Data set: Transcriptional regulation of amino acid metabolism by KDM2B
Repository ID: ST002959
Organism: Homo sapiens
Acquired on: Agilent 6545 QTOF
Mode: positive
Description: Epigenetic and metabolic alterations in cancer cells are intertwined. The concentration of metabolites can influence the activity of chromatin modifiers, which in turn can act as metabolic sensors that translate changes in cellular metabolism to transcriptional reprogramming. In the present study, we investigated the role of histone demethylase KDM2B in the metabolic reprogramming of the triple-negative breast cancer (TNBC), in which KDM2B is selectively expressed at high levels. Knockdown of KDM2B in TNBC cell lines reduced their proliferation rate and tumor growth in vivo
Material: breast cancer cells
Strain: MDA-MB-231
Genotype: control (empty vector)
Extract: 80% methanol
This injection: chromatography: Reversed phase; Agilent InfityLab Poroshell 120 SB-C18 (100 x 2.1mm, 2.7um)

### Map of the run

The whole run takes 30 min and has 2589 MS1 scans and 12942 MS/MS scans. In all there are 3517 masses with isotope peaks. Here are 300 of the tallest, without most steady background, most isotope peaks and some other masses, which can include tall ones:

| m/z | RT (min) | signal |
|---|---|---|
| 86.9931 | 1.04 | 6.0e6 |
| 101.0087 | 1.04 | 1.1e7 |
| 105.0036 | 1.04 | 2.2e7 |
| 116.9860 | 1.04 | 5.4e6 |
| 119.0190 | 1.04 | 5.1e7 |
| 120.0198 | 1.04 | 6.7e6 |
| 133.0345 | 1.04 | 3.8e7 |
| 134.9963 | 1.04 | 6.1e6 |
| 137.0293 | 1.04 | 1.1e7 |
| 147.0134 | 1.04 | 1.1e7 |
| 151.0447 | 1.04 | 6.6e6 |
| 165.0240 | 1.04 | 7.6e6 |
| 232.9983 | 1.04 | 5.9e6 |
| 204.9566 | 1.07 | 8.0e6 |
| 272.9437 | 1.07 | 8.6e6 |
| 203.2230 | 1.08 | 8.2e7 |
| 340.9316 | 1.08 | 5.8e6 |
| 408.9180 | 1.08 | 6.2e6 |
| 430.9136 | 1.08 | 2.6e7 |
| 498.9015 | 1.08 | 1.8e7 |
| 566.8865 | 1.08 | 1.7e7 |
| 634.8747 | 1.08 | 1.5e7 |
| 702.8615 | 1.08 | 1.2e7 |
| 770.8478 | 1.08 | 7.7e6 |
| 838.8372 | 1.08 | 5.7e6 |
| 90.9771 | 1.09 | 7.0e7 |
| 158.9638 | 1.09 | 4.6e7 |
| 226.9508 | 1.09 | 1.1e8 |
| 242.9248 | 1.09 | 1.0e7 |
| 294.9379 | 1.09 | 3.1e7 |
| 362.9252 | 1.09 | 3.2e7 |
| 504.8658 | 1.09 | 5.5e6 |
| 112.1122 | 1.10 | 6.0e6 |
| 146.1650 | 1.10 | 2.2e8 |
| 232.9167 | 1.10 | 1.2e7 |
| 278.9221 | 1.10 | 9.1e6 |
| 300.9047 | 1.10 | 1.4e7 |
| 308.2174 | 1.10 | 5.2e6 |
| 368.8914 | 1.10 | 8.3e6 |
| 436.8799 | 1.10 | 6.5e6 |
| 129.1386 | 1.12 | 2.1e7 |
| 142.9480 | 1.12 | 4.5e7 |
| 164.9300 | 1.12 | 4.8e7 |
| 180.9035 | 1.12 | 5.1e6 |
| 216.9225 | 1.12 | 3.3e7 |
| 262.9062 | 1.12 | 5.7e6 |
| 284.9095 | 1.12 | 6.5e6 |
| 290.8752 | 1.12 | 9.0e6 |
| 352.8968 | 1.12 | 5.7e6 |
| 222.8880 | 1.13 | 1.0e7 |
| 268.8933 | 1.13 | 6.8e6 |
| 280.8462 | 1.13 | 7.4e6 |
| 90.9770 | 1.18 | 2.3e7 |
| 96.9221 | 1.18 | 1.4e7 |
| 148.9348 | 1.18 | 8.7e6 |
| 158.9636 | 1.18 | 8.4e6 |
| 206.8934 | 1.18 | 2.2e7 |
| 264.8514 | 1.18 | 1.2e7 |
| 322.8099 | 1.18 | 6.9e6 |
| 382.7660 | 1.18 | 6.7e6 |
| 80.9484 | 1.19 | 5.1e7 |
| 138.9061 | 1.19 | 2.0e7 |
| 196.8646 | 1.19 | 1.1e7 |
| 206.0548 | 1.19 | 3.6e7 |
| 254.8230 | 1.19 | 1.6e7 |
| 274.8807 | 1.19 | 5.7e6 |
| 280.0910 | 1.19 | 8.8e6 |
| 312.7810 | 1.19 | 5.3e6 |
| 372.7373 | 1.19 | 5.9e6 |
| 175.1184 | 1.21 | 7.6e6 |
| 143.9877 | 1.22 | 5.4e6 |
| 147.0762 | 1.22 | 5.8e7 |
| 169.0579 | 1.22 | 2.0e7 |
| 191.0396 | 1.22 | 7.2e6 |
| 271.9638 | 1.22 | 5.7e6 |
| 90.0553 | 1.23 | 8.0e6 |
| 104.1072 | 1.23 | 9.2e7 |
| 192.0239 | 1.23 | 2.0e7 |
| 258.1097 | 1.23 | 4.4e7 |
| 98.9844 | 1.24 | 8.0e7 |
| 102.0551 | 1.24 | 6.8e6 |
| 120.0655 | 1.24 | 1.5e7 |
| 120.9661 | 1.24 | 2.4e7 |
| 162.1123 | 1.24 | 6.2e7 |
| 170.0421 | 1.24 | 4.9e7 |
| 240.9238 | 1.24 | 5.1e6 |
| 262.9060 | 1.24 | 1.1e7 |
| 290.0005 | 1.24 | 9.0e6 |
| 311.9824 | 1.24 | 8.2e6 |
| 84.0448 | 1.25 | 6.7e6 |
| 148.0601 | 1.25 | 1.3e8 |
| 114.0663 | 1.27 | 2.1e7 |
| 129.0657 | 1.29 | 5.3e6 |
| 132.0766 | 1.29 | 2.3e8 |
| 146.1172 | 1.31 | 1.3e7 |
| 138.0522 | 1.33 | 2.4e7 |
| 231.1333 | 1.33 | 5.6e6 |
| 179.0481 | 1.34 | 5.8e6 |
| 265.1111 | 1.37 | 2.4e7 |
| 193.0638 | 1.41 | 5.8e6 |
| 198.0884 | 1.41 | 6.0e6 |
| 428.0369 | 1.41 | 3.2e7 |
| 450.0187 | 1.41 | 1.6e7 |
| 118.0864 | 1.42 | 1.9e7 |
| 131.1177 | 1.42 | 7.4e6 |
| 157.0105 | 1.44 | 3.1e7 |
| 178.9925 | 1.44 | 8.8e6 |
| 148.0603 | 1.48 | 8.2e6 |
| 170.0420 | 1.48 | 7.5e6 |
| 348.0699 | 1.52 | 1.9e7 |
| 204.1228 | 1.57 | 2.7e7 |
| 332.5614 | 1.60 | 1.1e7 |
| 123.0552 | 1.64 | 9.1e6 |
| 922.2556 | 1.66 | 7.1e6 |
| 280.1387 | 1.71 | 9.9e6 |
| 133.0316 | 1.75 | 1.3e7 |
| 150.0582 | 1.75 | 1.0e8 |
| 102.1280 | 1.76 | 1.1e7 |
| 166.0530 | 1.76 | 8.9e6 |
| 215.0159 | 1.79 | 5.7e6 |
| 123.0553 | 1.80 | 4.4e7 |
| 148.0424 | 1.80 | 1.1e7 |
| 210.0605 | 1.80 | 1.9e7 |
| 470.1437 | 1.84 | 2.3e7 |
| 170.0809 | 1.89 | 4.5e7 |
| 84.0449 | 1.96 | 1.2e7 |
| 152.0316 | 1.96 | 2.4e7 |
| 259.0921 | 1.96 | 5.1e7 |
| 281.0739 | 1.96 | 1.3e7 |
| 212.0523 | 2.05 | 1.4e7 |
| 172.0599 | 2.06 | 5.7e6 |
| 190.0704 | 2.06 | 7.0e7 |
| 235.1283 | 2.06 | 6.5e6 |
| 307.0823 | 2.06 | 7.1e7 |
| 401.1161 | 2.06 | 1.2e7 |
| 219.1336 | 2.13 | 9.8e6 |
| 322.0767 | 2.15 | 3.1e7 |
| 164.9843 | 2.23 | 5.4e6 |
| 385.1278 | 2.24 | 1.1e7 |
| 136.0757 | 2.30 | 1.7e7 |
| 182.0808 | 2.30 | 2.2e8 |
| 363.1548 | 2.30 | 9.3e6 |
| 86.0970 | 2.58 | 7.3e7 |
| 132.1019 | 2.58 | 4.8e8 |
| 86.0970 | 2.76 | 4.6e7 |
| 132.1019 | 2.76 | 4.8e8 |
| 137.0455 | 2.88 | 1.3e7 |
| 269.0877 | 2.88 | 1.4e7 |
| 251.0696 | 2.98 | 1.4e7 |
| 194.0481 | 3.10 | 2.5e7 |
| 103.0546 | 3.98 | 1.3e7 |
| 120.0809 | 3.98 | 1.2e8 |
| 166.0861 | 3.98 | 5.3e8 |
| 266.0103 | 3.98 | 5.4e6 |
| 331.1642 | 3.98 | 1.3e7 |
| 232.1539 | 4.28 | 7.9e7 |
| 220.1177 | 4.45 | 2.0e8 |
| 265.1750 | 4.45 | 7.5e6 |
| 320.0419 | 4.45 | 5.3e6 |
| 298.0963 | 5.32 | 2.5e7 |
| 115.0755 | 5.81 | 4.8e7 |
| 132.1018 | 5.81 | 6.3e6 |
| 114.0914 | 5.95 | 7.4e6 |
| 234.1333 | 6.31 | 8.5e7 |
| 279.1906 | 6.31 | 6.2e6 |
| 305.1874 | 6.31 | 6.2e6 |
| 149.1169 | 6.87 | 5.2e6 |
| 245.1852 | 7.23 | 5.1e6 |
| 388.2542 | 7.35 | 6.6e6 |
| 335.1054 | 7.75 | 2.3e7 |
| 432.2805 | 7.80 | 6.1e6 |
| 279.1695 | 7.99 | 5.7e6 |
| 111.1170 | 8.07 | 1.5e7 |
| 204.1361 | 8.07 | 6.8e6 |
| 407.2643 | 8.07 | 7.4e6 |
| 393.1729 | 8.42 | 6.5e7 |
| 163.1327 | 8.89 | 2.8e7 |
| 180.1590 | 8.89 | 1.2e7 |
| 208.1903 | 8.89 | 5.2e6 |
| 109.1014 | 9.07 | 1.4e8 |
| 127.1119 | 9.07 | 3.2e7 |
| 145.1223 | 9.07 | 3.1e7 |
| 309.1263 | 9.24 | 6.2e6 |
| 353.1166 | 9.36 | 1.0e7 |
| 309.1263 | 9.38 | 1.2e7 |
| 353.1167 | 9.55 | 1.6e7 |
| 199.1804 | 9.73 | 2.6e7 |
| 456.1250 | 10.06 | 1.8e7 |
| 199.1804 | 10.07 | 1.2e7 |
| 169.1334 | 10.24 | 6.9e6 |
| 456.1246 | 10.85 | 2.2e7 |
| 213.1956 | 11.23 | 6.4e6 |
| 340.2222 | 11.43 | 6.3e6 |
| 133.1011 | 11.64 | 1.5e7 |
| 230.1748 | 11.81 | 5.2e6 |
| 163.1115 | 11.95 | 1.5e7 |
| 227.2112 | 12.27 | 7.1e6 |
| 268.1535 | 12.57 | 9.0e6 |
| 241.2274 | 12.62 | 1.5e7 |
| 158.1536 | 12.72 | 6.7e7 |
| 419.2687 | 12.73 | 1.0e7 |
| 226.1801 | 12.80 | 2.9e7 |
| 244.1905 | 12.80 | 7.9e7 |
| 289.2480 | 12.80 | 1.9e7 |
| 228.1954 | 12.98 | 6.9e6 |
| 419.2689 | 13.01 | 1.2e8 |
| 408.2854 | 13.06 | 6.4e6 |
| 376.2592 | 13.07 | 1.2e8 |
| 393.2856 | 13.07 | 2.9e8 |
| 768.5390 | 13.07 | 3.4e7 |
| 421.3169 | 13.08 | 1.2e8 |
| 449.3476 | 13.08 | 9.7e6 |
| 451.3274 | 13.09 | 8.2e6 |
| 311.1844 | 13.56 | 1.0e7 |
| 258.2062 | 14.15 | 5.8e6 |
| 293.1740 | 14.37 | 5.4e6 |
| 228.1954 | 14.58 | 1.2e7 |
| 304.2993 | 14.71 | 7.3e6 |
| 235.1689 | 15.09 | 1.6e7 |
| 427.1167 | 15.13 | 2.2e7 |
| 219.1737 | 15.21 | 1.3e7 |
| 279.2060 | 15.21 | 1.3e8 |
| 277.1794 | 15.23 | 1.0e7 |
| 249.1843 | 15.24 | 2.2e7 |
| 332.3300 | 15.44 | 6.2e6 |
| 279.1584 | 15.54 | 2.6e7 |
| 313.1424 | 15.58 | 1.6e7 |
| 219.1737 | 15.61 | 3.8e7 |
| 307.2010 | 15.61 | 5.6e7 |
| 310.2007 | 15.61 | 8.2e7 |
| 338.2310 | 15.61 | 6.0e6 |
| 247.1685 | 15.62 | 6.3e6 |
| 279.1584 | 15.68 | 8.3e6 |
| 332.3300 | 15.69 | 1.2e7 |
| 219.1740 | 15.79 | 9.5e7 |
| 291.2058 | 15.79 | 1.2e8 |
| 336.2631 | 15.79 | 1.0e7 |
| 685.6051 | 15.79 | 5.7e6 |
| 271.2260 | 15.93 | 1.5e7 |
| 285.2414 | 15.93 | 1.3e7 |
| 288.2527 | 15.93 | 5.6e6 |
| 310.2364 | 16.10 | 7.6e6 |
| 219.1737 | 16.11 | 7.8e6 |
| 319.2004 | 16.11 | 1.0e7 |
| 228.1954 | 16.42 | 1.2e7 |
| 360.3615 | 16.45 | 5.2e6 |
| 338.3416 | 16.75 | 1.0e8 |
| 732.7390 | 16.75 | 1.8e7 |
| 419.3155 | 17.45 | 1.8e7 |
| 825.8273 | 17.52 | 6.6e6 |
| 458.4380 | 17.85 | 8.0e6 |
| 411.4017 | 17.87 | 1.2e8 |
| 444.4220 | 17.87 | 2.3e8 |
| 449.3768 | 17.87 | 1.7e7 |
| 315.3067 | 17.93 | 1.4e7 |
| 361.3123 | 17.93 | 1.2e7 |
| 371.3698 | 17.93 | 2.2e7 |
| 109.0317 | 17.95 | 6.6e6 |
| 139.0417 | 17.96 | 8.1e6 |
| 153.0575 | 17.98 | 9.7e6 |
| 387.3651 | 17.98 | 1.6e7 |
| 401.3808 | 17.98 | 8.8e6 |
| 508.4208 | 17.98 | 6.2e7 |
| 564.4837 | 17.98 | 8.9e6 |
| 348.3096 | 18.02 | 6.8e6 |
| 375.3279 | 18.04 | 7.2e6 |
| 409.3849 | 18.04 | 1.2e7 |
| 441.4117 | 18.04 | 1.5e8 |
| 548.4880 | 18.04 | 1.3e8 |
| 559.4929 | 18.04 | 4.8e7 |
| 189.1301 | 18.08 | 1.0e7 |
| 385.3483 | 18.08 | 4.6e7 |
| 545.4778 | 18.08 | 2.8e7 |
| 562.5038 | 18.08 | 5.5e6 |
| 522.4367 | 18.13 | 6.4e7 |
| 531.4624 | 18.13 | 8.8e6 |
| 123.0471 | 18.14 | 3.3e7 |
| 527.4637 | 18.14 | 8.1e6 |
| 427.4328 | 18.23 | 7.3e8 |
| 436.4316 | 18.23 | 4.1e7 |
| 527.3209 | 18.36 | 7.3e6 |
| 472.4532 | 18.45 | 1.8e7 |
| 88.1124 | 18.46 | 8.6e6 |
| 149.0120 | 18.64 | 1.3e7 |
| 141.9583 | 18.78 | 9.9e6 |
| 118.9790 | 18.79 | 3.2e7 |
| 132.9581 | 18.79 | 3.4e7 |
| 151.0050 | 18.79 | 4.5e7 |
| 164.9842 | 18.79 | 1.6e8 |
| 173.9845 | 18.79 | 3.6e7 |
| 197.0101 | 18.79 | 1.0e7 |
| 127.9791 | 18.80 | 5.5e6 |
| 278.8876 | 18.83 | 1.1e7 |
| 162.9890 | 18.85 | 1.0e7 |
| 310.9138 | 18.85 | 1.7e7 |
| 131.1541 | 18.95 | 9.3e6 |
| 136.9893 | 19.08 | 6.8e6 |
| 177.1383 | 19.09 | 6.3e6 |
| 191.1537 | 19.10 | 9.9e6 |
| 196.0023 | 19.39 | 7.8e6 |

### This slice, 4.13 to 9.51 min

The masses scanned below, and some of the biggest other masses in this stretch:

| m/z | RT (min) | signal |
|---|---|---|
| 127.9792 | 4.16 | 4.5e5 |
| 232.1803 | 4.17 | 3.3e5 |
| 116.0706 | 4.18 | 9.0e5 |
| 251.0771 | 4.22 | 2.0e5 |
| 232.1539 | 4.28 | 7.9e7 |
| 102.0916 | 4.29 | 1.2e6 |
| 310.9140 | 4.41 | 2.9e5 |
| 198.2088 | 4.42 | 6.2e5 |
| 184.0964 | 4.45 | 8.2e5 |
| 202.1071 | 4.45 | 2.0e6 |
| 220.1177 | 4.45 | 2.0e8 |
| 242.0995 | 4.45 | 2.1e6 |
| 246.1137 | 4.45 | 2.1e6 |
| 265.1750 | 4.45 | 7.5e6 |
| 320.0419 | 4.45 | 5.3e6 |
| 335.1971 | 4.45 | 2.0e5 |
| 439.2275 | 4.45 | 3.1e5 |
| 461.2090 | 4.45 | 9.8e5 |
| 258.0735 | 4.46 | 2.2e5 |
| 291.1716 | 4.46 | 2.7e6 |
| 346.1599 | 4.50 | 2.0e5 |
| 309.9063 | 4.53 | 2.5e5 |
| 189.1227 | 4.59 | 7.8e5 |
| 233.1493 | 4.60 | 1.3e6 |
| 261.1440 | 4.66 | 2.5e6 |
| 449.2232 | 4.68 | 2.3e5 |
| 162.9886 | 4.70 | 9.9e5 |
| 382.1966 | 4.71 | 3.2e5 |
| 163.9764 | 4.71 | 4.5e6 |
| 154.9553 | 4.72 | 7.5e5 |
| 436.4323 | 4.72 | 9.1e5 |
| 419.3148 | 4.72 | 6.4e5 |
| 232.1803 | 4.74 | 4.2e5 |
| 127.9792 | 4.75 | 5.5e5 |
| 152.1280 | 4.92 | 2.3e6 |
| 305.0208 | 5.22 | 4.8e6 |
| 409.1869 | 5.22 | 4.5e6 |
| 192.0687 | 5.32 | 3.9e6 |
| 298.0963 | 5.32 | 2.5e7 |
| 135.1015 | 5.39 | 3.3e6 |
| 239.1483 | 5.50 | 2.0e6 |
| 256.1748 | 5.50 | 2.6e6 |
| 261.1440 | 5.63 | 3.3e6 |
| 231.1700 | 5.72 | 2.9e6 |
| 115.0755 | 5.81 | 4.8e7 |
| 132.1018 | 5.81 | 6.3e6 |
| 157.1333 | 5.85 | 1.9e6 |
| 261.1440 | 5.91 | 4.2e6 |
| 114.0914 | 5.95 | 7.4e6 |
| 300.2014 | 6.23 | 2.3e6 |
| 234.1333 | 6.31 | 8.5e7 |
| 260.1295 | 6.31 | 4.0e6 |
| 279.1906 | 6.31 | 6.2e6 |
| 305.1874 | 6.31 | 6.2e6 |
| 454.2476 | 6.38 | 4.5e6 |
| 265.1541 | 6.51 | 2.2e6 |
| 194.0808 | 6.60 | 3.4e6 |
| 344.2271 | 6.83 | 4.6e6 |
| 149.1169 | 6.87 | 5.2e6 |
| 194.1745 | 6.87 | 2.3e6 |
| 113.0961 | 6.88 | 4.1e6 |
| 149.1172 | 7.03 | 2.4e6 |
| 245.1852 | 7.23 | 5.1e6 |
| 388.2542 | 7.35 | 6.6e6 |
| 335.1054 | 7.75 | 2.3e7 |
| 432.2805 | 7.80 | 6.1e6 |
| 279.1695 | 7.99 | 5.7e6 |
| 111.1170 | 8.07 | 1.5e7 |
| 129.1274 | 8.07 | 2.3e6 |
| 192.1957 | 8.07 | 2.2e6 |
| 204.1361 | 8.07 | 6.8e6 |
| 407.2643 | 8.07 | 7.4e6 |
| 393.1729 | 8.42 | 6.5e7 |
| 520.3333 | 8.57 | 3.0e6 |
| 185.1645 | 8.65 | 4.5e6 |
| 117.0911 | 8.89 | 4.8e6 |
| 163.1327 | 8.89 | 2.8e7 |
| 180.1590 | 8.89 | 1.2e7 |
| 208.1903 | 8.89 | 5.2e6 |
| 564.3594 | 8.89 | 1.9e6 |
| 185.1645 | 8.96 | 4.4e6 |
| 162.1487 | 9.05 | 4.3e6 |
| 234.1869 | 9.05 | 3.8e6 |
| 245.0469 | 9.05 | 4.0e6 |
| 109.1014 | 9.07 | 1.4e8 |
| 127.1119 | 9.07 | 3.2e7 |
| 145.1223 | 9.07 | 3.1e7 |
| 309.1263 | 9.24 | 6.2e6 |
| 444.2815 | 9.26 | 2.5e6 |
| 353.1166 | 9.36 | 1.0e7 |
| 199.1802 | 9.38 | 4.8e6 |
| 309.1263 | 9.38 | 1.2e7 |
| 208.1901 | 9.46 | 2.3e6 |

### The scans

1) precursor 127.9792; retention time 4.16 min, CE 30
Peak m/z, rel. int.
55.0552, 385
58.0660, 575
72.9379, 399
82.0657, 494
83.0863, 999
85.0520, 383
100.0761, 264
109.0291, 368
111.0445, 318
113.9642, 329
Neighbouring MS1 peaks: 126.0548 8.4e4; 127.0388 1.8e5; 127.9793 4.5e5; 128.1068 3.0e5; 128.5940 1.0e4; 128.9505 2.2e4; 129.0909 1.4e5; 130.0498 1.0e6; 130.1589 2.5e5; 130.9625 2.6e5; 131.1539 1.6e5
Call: No confident match or formula.

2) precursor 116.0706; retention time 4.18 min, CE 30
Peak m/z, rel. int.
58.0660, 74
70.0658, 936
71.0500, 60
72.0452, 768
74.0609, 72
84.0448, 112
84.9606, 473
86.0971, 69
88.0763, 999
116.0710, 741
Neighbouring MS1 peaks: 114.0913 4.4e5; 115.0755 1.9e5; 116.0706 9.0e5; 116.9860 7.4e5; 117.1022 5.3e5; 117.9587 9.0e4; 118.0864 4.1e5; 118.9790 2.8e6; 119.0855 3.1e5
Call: Ion formula C5H10NO2+; adduct and structure open. Possibly formed in the source.
Annotated peaks: m/z 58.0660 C3H8N+ (loss of C2H2O2) | m/z 70.0658 C4H8N+ (loss of CH2O2) | m/z 71.0500 C4H7O+ (loss of CH3NO) | m/z 72.0452 C3H6NO+ (loss of C2H4O) | m/z 74.0609 C3H8NO+ (loss of C2H2O) | m/z 84.0448 C4H6NO+ (loss of CH4O) | m/z 88.0763 C4H10NO+ (loss of CO) | m/z 116.0710 C5H10NO2+ (precursor)

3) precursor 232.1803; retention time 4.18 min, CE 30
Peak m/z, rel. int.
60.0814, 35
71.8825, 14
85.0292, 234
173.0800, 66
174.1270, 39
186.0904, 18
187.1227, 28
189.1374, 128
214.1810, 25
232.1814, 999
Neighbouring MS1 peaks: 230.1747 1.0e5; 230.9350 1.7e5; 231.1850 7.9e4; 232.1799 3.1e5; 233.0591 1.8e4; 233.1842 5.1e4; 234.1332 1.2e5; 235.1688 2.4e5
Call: Tentative composition C14H22N3+. This spectrum alone may not be enough to confirm it.

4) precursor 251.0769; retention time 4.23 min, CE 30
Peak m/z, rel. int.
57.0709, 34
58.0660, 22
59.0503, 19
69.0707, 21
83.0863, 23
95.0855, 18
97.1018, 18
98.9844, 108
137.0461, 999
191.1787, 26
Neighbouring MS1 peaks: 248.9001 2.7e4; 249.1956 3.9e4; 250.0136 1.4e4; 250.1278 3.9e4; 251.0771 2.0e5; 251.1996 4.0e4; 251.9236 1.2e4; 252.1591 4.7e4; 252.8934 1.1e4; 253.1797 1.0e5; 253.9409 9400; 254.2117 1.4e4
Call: Likely formula C10H10N4O4 ([M+H]+, ion C10H11N4O4+).
Ranked candidates for C10H10N4O4 [M+H]+: 7% O=c1[nH]cnc2c1ncn2C1OC(CO)=CC1O | 4% O=c1[nH]cnc2c1ncn2C1C=C(O)C(CO)O1 (in silico) | 89% something else
Annotated peaks: m/z 137.0461 C5H5N4O+ (loss of C5H6O3)

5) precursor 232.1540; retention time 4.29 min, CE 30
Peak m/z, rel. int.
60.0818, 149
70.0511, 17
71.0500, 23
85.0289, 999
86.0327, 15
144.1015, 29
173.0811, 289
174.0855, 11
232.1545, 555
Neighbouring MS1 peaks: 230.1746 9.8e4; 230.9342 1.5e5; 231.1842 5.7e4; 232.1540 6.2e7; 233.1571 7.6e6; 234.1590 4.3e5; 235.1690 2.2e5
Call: Lipid CAR 4:0 (C11H21NO4, [M+H]+), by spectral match.
Annotated peaks: m/z 60.0818 C3H10N+ (loss of C8H12O4) | m/z 71.0500 C4H7O+ (loss of C7H15NO3) | m/z 85.0289 C4H5O2+ (loss of C7H17NO2) | m/z 144.1015 C7H14NO2+ (loss of C4H8O2) | m/z 173.0811 C8H13O4+ (loss of C3H9N) | m/z 232.1545 C11H22NO4+ (precursor)

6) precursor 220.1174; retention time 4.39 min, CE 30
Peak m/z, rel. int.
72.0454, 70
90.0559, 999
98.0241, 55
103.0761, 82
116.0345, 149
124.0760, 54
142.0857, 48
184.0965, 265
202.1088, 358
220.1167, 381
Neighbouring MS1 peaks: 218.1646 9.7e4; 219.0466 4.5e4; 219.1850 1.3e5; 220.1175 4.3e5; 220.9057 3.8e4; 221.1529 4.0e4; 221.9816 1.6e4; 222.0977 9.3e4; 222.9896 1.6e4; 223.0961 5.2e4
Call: Neutral formula C9H17NO5 ([M+H]+); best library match pantothenic acid, SMILES C(=O)(NCCC(=O)O)C(O)C(C)(C)CO.
Annotated peaks: m/z 72.0454 C3H6NO+ (loss of C6H12O4) | m/z 90.0559 C3H8NO2+ (loss of C6H10O3) | m/z 98.0241 C4H4NO2+ | m/z 103.0761 C5H11O2+ from *C(O)C(C)(C)CO | m/z 116.0345 C4H6NO3+ from *C(=O)NCCC(=O)O | m/z 124.0760 C7H10NO+ | m/z 202.1088 C9H16NO4+ (loss of H2O) | m/z 220.1167 C9H18NO5+ (precursor)

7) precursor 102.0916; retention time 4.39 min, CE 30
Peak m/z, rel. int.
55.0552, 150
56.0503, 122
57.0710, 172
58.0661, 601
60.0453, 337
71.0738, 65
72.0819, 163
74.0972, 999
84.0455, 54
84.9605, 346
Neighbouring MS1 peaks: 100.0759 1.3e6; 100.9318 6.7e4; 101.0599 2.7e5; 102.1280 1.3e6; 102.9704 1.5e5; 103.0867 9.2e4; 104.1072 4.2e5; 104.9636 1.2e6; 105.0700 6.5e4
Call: Tentative composition C5H12NO+.
Annotated peaks: m/z 55.0552 C4H7+ (loss of CH5NO) | m/z 56.0503 C3H6N+ (loss of C2H6O) | m/z 57.0710 C4H9+ (loss of CH3NO) | m/z 58.0661 C3H8N+ (loss of C2H4O) | m/z 60.0453 C2H6NO+ (loss of C3H6) | m/z 72.0819 C4H10N+ (loss of CH2O) | m/z 74.0972 C4H12N+ (loss of CO)

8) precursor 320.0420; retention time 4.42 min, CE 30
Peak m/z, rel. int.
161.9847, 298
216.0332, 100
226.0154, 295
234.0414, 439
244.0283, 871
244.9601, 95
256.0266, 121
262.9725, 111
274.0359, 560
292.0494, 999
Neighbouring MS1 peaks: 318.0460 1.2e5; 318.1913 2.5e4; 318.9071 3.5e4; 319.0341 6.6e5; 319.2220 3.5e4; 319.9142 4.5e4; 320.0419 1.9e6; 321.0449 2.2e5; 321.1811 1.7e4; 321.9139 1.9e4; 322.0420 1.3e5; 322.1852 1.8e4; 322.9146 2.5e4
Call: Reads as iron adduct ion (FeC11H17N2O4Na+).

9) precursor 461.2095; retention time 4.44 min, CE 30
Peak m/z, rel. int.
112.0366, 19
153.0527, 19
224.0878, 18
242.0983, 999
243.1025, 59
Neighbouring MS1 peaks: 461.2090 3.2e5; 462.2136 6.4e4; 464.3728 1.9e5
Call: Appears at about the same time as scan 6, and together they fit one molecule, C9H17NO5, as [M+H]+ there and [2M+Na]+ here. The ion is then C18H34N2NaO10+.
Annotated peaks: m/z 242.0983 C18H12N+

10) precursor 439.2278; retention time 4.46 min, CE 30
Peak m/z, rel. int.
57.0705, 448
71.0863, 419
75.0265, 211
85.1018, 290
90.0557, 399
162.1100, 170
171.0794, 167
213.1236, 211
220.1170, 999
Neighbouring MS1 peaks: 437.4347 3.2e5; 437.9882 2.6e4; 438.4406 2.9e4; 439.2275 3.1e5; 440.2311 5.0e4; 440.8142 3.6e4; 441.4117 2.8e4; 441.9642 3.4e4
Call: Appears at about the same time as scan 6, and the two masses fit one molecule, C9H17NO5, as [M+H]+ there and [2M+H]+ here. So this ion is probably C18H35N2O10+.
Annotated peaks: m/z 57.0705 C4H9+ | m/z 71.0863 C5H11+ | m/z 85.1018 C6H13+ | m/z 90.0557 C3H8NO2+ | m/z 213.1236 C10H17N2O3+

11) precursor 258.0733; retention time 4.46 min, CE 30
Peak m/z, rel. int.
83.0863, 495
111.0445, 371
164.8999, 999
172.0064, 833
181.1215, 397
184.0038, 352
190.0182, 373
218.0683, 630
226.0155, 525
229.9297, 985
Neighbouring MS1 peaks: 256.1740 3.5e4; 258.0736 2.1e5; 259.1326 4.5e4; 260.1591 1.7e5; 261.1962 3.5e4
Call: Appears at about the same time as scan 6, and together they fit one molecule, C9H17NO5, as [M+H]+ there and [M+K]+ here. That would make the ion C9H17KNO5+.

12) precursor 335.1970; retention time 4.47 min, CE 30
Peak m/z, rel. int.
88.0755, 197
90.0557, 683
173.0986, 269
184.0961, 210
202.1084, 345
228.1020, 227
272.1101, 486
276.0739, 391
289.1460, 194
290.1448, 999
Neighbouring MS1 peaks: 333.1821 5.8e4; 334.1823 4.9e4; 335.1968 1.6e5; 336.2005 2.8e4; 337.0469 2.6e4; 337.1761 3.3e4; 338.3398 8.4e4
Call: Fragments with one fitting formula: 90.0557 C3H8NO2+, 88.0755 C4H10NO+.

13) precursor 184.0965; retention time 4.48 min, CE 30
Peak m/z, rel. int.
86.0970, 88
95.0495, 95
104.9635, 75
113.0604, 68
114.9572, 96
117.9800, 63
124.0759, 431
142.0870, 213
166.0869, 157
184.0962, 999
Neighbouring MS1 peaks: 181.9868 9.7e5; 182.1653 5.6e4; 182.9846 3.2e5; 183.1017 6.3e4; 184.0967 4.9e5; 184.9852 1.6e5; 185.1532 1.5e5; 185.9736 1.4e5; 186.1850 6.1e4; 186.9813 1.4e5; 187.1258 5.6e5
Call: Appears at about the same time as scan 6, and the two masses fit one molecule, C9H17NO5, as [M+H]+ there and [M+H-2H2O]+ here. The ion is then C9H14NO3+.
Annotated peaks: m/z 86.0970 C5H12N+ (loss of C4H2O3) | m/z 95.0495 C6H7O+ (loss of C3H7NO2) | m/z 113.0604 C6H9O2+ (loss of C3H5NO) | m/z 124.0759 C7H10NO+ (loss of C2H4O2) | m/z 142.0870 C7H12NO2+ (loss of C2H2O) | m/z 166.0869 C9H12NO2+ (loss of H2O) | m/z 184.0962 C9H14NO3+ (precursor)

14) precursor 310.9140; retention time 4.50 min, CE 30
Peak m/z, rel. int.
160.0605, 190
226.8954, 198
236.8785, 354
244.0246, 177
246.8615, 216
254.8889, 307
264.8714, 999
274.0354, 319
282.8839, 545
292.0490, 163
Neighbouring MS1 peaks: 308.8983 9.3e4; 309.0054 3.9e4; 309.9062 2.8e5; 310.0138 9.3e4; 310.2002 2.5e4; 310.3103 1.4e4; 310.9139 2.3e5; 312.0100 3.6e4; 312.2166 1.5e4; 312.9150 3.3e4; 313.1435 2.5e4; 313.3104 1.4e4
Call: Reads as inorganic or metal-containing ion.

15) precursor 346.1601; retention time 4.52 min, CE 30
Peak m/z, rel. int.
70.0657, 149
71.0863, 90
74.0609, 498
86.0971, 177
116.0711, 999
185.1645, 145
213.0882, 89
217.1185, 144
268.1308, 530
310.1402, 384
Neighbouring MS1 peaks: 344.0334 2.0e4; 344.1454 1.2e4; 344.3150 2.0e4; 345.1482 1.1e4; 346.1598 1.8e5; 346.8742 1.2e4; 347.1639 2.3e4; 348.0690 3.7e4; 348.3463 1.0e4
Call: Likely formula C14H23N3O7 ([M+H]+, ion C14H24N3O7+).
Annotated peaks: m/z 70.0657 C4H8N+ | m/z 71.0863 C5H11+ | m/z 74.0609 C3H8NO+ | m/z 86.0971 C5H12N+ | m/z 116.0711 C5H10NO2+ | m/z 213.0882 C9H13N2O4+ (loss of C5H11NO3) | m/z 217.1185 C9H17N2O4+ (loss of C5H7NO3) | m/z 268.1308 C12H18N3O4+ (loss of C2H6O3) | m/z 310.1402 C14H20N3O5+ (loss of 2 H2O)

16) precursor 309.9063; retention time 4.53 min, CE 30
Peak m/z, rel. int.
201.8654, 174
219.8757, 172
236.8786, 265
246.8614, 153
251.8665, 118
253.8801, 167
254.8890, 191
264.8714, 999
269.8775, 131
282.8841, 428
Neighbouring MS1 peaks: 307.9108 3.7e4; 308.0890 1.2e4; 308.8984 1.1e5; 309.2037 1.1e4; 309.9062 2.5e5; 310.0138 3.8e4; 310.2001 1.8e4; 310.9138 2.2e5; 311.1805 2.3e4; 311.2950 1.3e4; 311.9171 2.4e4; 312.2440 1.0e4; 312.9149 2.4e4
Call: Reads as inorganic or metal-containing ion.

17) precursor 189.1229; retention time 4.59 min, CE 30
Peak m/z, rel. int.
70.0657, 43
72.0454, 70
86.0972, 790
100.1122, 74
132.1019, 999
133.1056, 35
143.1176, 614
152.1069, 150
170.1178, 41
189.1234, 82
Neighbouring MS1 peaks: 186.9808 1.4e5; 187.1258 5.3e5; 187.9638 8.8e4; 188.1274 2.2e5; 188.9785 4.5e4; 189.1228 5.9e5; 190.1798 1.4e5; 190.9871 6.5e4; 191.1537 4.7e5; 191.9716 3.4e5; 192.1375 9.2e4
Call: Likely formula C8H16N2O3 ([M+H]+, ion C8H17N2O3+).
Ranked candidates for C8H16N2O3 [M+H]+: 15% Gly-Ile, CCC(C)C(NC(=O)CN)C(=O)O | 12% Gly-Leu, CC(C)CC(NC(=O)CN)C(=O)O | 73% something else
Annotated peaks: m/z 70.0657 C4H8N+ (loss of C4H9NO3) | m/z 72.0454 C3H6NO+ (loss of C5H11NO2) | m/z 86.0972 C5H12N+ (loss of C3H5NO3) | m/z 100.1122 C6H14N+ (loss of C2H3NO3) | m/z 132.1019 C6H14NO2+ (loss of C2H3NO) | m/z 143.1176 C7H15N2O+ (loss of CH2O2) | m/z 189.1234 C8H17N2O3+ (precursor)

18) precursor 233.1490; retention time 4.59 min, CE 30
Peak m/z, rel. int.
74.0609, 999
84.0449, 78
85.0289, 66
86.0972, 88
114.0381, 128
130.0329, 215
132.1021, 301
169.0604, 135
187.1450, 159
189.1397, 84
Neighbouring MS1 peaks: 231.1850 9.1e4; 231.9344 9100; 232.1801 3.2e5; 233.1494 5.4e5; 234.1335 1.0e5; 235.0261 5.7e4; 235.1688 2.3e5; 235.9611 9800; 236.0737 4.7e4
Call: Likely formula C10H20N2O4 ([M+H]+, ion C10H21N2O4+).
Annotated peaks: m/z 74.0609 C3H8NO+ (loss of C7H13NO3) | m/z 84.0449 C4H6NO+ (loss of C6H15NO3) | m/z 85.0289 C4H5O2+ (loss of C6H16N2O2) | m/z 86.0972 C5H12N+ (loss of C5H9NO4) | m/z 132.1021 C6H14NO2+ (loss of C4H7NO2) | m/z 187.1450 C9H19N2O2+ (loss of CH2O2)

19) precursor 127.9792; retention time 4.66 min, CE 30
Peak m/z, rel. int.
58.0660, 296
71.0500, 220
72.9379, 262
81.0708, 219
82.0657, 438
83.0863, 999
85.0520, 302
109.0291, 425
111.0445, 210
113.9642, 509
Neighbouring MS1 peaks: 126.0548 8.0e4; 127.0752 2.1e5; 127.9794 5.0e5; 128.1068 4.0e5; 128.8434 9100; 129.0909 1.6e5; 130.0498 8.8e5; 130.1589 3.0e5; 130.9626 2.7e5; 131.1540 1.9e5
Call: No confident match or formula.

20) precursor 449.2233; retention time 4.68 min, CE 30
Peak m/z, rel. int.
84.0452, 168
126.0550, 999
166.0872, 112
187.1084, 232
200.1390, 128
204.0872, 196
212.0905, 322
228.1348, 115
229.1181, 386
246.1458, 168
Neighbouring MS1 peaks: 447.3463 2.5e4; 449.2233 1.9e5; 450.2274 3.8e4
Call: Likely formula C18H32N4O9 ([M+H]+, ion C18H33N4O9+).
Ranked candidates for C18H32N4O9 [M+H]+: 10% CC(=O)NC1C(NC(=O)CC(N)C(=O)NC(CC(C)C)C(=O)O)OC(CO)C(O)C1O (in silico) | 3% CCC(C)C(NC(=O)C(N)CC(=O)NC1OC(CO)C(O)C(O)C1NC(C)=O)C(=O)O (in silico) | 87% something else
Annotated peaks: m/z 84.0452 C4H6NO+ | m/z 126.0550 C6H8NO2+ | m/z 166.0872 C9H12NO2+ | m/z 187.1084 C8H15N2O3+ | m/z 204.0872 C8H14NO5+ | m/z 228.1348 C10H18N3O3+ | m/z 246.1458 C10H20N3O4+

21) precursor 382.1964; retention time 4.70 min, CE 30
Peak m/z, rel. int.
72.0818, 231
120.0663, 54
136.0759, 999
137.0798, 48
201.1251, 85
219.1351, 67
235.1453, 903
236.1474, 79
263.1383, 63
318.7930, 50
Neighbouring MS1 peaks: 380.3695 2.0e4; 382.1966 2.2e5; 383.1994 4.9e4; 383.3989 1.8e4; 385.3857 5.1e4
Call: Likely formula C18H27N3O6 ([M+H]+, ion C18H28N3O6+).
Ranked candidates for C18H27N3O6 [M+H]+: 48% Tyr-Val-Thr, CC(C)C(NC(=O)C(N)Cc1ccc(O)cc1)C(=O)NC(C(=O)O)C(C)O | 52% something else
Annotated peaks: m/z 72.0818 C4H10N+ | m/z 120.0663 C4H10NO3+ | m/z 136.0759 C8H10NO+ | m/z 201.1251 C9H17N2O3+ (loss of C9H11NO3) | m/z 219.1351 C9H19N2O4+ (loss of C9H9NO2) | m/z 235.1453 C13H19N2O2+ (loss of C5H9NO4)

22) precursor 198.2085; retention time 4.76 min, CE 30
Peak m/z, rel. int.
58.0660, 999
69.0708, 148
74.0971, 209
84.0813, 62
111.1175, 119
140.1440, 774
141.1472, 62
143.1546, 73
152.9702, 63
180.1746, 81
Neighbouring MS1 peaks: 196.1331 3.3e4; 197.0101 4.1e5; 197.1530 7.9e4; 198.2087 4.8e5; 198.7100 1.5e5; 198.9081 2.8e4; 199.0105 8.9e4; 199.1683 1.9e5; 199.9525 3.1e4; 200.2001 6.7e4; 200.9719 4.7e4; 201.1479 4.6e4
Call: Fragments with one fitting formula: 143.1546 C8H19N2+, 140.1440 C9H18N+.

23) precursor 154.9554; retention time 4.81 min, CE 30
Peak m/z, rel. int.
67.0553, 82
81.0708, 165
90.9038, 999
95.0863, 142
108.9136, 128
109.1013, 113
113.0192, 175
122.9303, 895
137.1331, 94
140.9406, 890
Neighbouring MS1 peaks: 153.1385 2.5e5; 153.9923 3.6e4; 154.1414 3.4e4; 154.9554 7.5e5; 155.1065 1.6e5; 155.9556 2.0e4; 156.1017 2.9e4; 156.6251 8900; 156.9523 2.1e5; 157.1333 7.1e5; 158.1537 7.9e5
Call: Mass differences fit CH4O to 122.9303, C2H6O to 108.9136.

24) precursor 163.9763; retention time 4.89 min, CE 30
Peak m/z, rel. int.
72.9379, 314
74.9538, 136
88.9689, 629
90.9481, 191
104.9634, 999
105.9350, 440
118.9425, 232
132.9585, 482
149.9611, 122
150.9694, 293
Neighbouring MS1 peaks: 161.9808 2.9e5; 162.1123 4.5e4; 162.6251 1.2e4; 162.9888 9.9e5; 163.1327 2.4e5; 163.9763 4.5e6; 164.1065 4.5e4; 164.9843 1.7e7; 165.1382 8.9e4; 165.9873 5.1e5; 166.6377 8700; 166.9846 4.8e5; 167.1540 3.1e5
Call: Reads as inorganic or metal-containing ion.

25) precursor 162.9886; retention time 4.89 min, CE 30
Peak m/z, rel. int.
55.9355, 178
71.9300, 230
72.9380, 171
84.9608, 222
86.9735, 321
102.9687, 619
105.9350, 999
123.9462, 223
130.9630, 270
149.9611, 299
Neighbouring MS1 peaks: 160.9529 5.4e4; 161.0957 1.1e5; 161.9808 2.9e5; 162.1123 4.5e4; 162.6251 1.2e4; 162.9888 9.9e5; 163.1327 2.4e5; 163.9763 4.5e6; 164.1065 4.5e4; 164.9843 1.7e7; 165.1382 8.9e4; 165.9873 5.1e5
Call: Reads as inorganic or metal-containing ion.

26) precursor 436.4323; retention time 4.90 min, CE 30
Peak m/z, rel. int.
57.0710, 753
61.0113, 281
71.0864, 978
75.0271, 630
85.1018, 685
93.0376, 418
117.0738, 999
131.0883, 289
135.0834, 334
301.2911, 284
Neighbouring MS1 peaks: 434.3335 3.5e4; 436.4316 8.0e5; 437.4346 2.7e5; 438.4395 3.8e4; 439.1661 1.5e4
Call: Fragments with one fitting formula: 85.1018 C6H13+.

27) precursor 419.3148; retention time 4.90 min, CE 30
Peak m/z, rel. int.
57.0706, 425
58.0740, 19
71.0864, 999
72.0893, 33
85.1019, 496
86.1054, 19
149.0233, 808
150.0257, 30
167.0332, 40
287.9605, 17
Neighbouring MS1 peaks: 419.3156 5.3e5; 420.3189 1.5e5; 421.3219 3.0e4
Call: Fragments with one fitting formula: 85.1019 C6H13+, 57.0706 C4H9+.

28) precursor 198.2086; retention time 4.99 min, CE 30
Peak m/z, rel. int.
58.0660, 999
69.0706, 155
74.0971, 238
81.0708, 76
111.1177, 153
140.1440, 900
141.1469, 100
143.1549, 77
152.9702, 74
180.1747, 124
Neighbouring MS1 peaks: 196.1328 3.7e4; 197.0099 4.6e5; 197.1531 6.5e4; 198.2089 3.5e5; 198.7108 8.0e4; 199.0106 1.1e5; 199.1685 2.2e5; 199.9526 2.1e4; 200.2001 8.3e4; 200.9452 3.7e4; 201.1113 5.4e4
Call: Fragments with one fitting formula: 143.1549 C8H19N2+, 140.1440 C9H18N+.

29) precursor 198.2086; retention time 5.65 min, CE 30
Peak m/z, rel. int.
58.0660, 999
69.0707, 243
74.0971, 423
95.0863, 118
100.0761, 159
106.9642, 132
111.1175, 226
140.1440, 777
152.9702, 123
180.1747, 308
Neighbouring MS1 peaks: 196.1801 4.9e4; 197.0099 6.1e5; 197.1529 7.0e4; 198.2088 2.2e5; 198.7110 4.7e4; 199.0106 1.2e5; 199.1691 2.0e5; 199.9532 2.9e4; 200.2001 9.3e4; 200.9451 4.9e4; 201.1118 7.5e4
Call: Fragments with one fitting formula: 140.1440 C9H18N+.

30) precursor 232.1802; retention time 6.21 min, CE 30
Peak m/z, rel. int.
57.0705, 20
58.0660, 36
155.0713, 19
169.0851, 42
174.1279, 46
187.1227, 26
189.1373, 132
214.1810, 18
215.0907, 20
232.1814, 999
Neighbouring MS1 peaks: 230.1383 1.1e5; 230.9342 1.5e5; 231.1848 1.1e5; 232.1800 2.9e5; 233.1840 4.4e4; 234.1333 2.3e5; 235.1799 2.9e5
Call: Tentative composition C14H22N3+. This spectrum alone may not be enough to confirm it.

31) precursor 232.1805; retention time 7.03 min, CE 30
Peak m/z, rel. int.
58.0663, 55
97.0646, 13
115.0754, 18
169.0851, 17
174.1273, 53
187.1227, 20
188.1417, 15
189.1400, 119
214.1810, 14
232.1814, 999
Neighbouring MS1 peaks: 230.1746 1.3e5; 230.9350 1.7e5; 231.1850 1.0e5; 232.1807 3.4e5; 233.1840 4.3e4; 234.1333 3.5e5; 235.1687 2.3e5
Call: Tentative composition C14H22N3+. This spectrum alone may not be enough to confirm it.
Annotated peaks: m/z 58.0663 C3H8N+ (loss of C11H14N2) | m/z 189.1400 C12H17N2+ (loss of C2H5N) | m/z 232.1814 C14H22N3+ (precursor)

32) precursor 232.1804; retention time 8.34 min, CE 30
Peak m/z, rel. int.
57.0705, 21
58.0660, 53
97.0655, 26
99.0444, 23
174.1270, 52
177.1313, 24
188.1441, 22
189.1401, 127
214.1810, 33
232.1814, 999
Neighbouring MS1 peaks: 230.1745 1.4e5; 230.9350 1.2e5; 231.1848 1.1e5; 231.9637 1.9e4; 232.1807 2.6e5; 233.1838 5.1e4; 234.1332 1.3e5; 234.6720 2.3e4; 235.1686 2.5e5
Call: Fragments with one fitting formula: 57.0705 C4H9+.

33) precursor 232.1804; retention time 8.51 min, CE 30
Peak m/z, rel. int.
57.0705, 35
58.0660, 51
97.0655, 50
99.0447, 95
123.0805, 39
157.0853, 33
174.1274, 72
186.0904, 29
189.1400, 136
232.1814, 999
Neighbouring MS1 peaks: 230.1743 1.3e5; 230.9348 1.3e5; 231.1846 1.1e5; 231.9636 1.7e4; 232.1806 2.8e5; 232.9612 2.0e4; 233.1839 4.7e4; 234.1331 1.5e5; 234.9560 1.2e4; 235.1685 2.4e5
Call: Tentative composition C14H22N3+. This spectrum alone may not be enough to confirm it.

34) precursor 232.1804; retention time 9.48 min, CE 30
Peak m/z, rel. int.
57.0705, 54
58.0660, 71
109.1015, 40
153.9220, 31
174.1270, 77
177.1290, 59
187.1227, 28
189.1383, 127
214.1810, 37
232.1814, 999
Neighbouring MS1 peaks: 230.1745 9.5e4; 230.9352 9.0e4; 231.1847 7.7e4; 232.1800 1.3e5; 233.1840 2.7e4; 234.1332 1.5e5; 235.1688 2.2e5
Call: Tentative composition C14H22N3+. This spectrum alone may not be enough to confirm it.

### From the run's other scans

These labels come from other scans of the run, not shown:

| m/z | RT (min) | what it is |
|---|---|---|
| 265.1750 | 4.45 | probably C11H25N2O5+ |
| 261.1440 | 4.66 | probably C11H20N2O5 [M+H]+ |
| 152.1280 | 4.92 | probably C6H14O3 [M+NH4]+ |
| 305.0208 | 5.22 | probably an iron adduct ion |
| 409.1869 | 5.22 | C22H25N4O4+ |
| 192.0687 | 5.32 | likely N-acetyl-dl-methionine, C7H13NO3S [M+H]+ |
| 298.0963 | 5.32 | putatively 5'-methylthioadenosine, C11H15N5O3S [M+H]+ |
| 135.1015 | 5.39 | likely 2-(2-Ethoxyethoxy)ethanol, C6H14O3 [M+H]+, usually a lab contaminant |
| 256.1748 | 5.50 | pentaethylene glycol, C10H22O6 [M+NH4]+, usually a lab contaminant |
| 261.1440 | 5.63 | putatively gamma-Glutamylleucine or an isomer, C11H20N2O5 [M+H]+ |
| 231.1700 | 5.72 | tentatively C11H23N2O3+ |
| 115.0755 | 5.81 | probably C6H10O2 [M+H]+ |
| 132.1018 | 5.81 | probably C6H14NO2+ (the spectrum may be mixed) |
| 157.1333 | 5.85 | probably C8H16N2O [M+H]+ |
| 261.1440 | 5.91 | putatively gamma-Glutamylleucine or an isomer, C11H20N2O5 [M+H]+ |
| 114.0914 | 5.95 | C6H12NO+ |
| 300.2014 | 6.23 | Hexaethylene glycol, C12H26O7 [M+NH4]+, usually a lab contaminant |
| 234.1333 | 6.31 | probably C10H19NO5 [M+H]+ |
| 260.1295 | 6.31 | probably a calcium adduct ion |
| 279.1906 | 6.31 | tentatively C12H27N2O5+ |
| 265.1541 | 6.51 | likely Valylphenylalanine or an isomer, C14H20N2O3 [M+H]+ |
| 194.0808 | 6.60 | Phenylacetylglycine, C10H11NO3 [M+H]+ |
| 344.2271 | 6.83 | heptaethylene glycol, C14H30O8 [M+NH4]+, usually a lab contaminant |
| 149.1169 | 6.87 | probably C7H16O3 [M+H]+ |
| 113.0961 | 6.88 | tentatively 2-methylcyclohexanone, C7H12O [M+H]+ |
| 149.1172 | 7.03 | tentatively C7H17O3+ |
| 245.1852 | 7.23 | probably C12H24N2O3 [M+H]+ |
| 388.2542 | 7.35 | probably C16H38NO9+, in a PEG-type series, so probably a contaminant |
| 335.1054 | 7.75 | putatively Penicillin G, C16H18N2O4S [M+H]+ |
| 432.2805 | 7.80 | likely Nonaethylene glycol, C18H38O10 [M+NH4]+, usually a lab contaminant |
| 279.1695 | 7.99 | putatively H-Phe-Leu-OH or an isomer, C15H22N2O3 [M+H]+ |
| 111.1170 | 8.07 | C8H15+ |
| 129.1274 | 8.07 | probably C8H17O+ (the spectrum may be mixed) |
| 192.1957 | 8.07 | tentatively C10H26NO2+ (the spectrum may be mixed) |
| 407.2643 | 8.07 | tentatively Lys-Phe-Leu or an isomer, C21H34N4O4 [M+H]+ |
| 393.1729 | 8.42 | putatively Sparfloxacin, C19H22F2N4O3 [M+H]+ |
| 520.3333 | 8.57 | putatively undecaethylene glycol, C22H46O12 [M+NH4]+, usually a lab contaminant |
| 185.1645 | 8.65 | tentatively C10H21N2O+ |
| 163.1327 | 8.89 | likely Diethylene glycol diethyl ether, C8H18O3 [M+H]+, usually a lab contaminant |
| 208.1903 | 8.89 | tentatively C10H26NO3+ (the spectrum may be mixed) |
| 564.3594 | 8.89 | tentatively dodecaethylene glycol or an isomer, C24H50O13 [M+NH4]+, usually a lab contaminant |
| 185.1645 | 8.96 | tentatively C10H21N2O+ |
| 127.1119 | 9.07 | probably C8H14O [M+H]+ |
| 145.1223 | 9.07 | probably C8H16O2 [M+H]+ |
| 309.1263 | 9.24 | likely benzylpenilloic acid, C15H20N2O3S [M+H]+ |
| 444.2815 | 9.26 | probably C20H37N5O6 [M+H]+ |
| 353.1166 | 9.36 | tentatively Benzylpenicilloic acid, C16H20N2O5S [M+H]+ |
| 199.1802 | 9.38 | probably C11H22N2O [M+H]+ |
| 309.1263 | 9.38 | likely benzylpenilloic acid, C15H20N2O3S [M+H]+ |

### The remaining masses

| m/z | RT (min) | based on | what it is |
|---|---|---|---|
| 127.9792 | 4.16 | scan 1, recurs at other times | unknown (perhaps background, or a peak's tail) |
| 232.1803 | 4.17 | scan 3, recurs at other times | tentatively C14H22N3+ (perhaps background, or a peak's tail) |
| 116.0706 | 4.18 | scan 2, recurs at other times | C5H10NO2+ (perhaps background, or a peak's tail) |
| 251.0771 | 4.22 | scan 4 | probably C10H10N4O4 [M+H]+ |
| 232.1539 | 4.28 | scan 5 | putatively CAR 4:0, C11H21NO4 [M+H]+ |
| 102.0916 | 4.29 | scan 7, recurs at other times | tentatively C5H12NO+ (perhaps background, or a peak's tail) |
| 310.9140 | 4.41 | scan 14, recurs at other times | probably an inorganic or metal-containing ion (perhaps background, or a peak's tail) |
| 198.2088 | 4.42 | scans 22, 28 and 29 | unknown |
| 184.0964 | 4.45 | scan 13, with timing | probably [M+H-2H2O]+ of the molecule that gives 220.1177 (putatively pantothenic acid) |
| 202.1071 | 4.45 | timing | probably [M+H-H2O]+ of the molecule that gives 220.1177 (putatively pantothenic acid) |
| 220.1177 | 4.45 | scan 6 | putatively pantothenic acid, C9H17NO5 [M+H]+ |
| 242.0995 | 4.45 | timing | probably [M+Na]+ of the molecule that gives 220.1177 (putatively pantothenic acid) |
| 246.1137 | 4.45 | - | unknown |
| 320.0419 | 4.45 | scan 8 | probably an iron adduct ion |
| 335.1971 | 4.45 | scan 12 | unknown |
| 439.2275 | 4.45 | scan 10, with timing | probably [2M+H]+ of the molecule that gives 220.1177 (putatively pantothenic acid) |
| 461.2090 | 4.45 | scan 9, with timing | probably [2M+Na]+ of the molecule that gives 220.1177 (putatively pantothenic acid) |
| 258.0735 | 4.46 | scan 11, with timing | probably [M+K]+ of the molecule that gives 220.1177 (putatively pantothenic acid) |
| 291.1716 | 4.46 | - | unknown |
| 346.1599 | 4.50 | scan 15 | probably C14H23N3O7 [M+H]+ |
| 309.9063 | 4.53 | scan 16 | probably an inorganic or metal-containing ion |
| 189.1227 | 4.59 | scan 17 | probably C8H16N2O3 [M+H]+ |
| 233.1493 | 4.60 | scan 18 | probably C10H20N2O4 [M+H]+ |
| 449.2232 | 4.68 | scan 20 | probably C18H32N4O9 [M+H]+ |
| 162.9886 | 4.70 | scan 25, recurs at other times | probably an inorganic or metal-containing ion (perhaps background, or a peak's tail) |
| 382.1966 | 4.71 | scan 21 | probably C18H27N3O6 [M+H]+ |
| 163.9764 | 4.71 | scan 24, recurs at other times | probably an inorganic or metal-containing ion (perhaps background, or a peak's tail) |
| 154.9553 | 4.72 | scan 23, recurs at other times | unknown (perhaps background, or a peak's tail) |
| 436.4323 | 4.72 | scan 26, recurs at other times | unknown (perhaps background, or a peak's tail) |
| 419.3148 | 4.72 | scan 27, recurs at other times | unknown (perhaps background, or a peak's tail) |
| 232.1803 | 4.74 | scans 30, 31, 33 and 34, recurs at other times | tentatively C14H22N3+ (perhaps background, or a peak's tail) |
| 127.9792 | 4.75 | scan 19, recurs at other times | unknown (perhaps background, or a peak's tail) |
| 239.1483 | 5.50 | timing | probably [M+H]+ of the molecule that gives 256.1748 (pentaethylene glycol), usually a lab contaminant |
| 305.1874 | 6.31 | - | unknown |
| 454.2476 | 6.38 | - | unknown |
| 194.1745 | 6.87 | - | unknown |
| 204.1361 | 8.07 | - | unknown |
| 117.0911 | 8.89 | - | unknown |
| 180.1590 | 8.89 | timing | probably [M+NH4]+ of the molecule that gives 163.1327 (likely Diethylene glycol diethyl ether), usually a lab contaminant |
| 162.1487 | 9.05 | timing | probably [M+NH4]+ of the molecule that gives 145.1223 (C8H16O2) |
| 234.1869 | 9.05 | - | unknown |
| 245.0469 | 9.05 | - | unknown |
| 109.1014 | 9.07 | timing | probably [M+H-2H2O]+ of the molecule that gives 145.1223 (C8H16O2) |
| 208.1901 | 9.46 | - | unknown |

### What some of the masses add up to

- At 4.45 min, 7 masses probably come from one molecule, putatively pantothenic acid (C9H17NO5): 220.1177 [M+H]+, 242.0995 [M+Na]+, 258.0735 [M+K]+, 202.1071 [M+H-H2O]+, 184.0964 [M+H-2H2O]+, 439.2275 [2M+H]+ and 461.2090 [2M+Na]+.
- At 5.50 min, 2 masses probably come from one molecule, pentaethylene glycol (C10H22O6), usually a lab contaminant: 256.1748 [M+NH4]+ and 239.1483 [M+H]+.
- At 8.89 min, 2 masses probably come from one molecule, likely Diethylene glycol diethyl ether (C8H18O3), usually a lab contaminant: 163.1327 [M+H]+ and 180.1590 [M+NH4]+.
- At 9.07 min, 3 masses probably come from one molecule, C8H16O2: 145.1223 [M+H]+, 162.1487 [M+NH4]+ and 109.1014 [M+H-2H2O]+.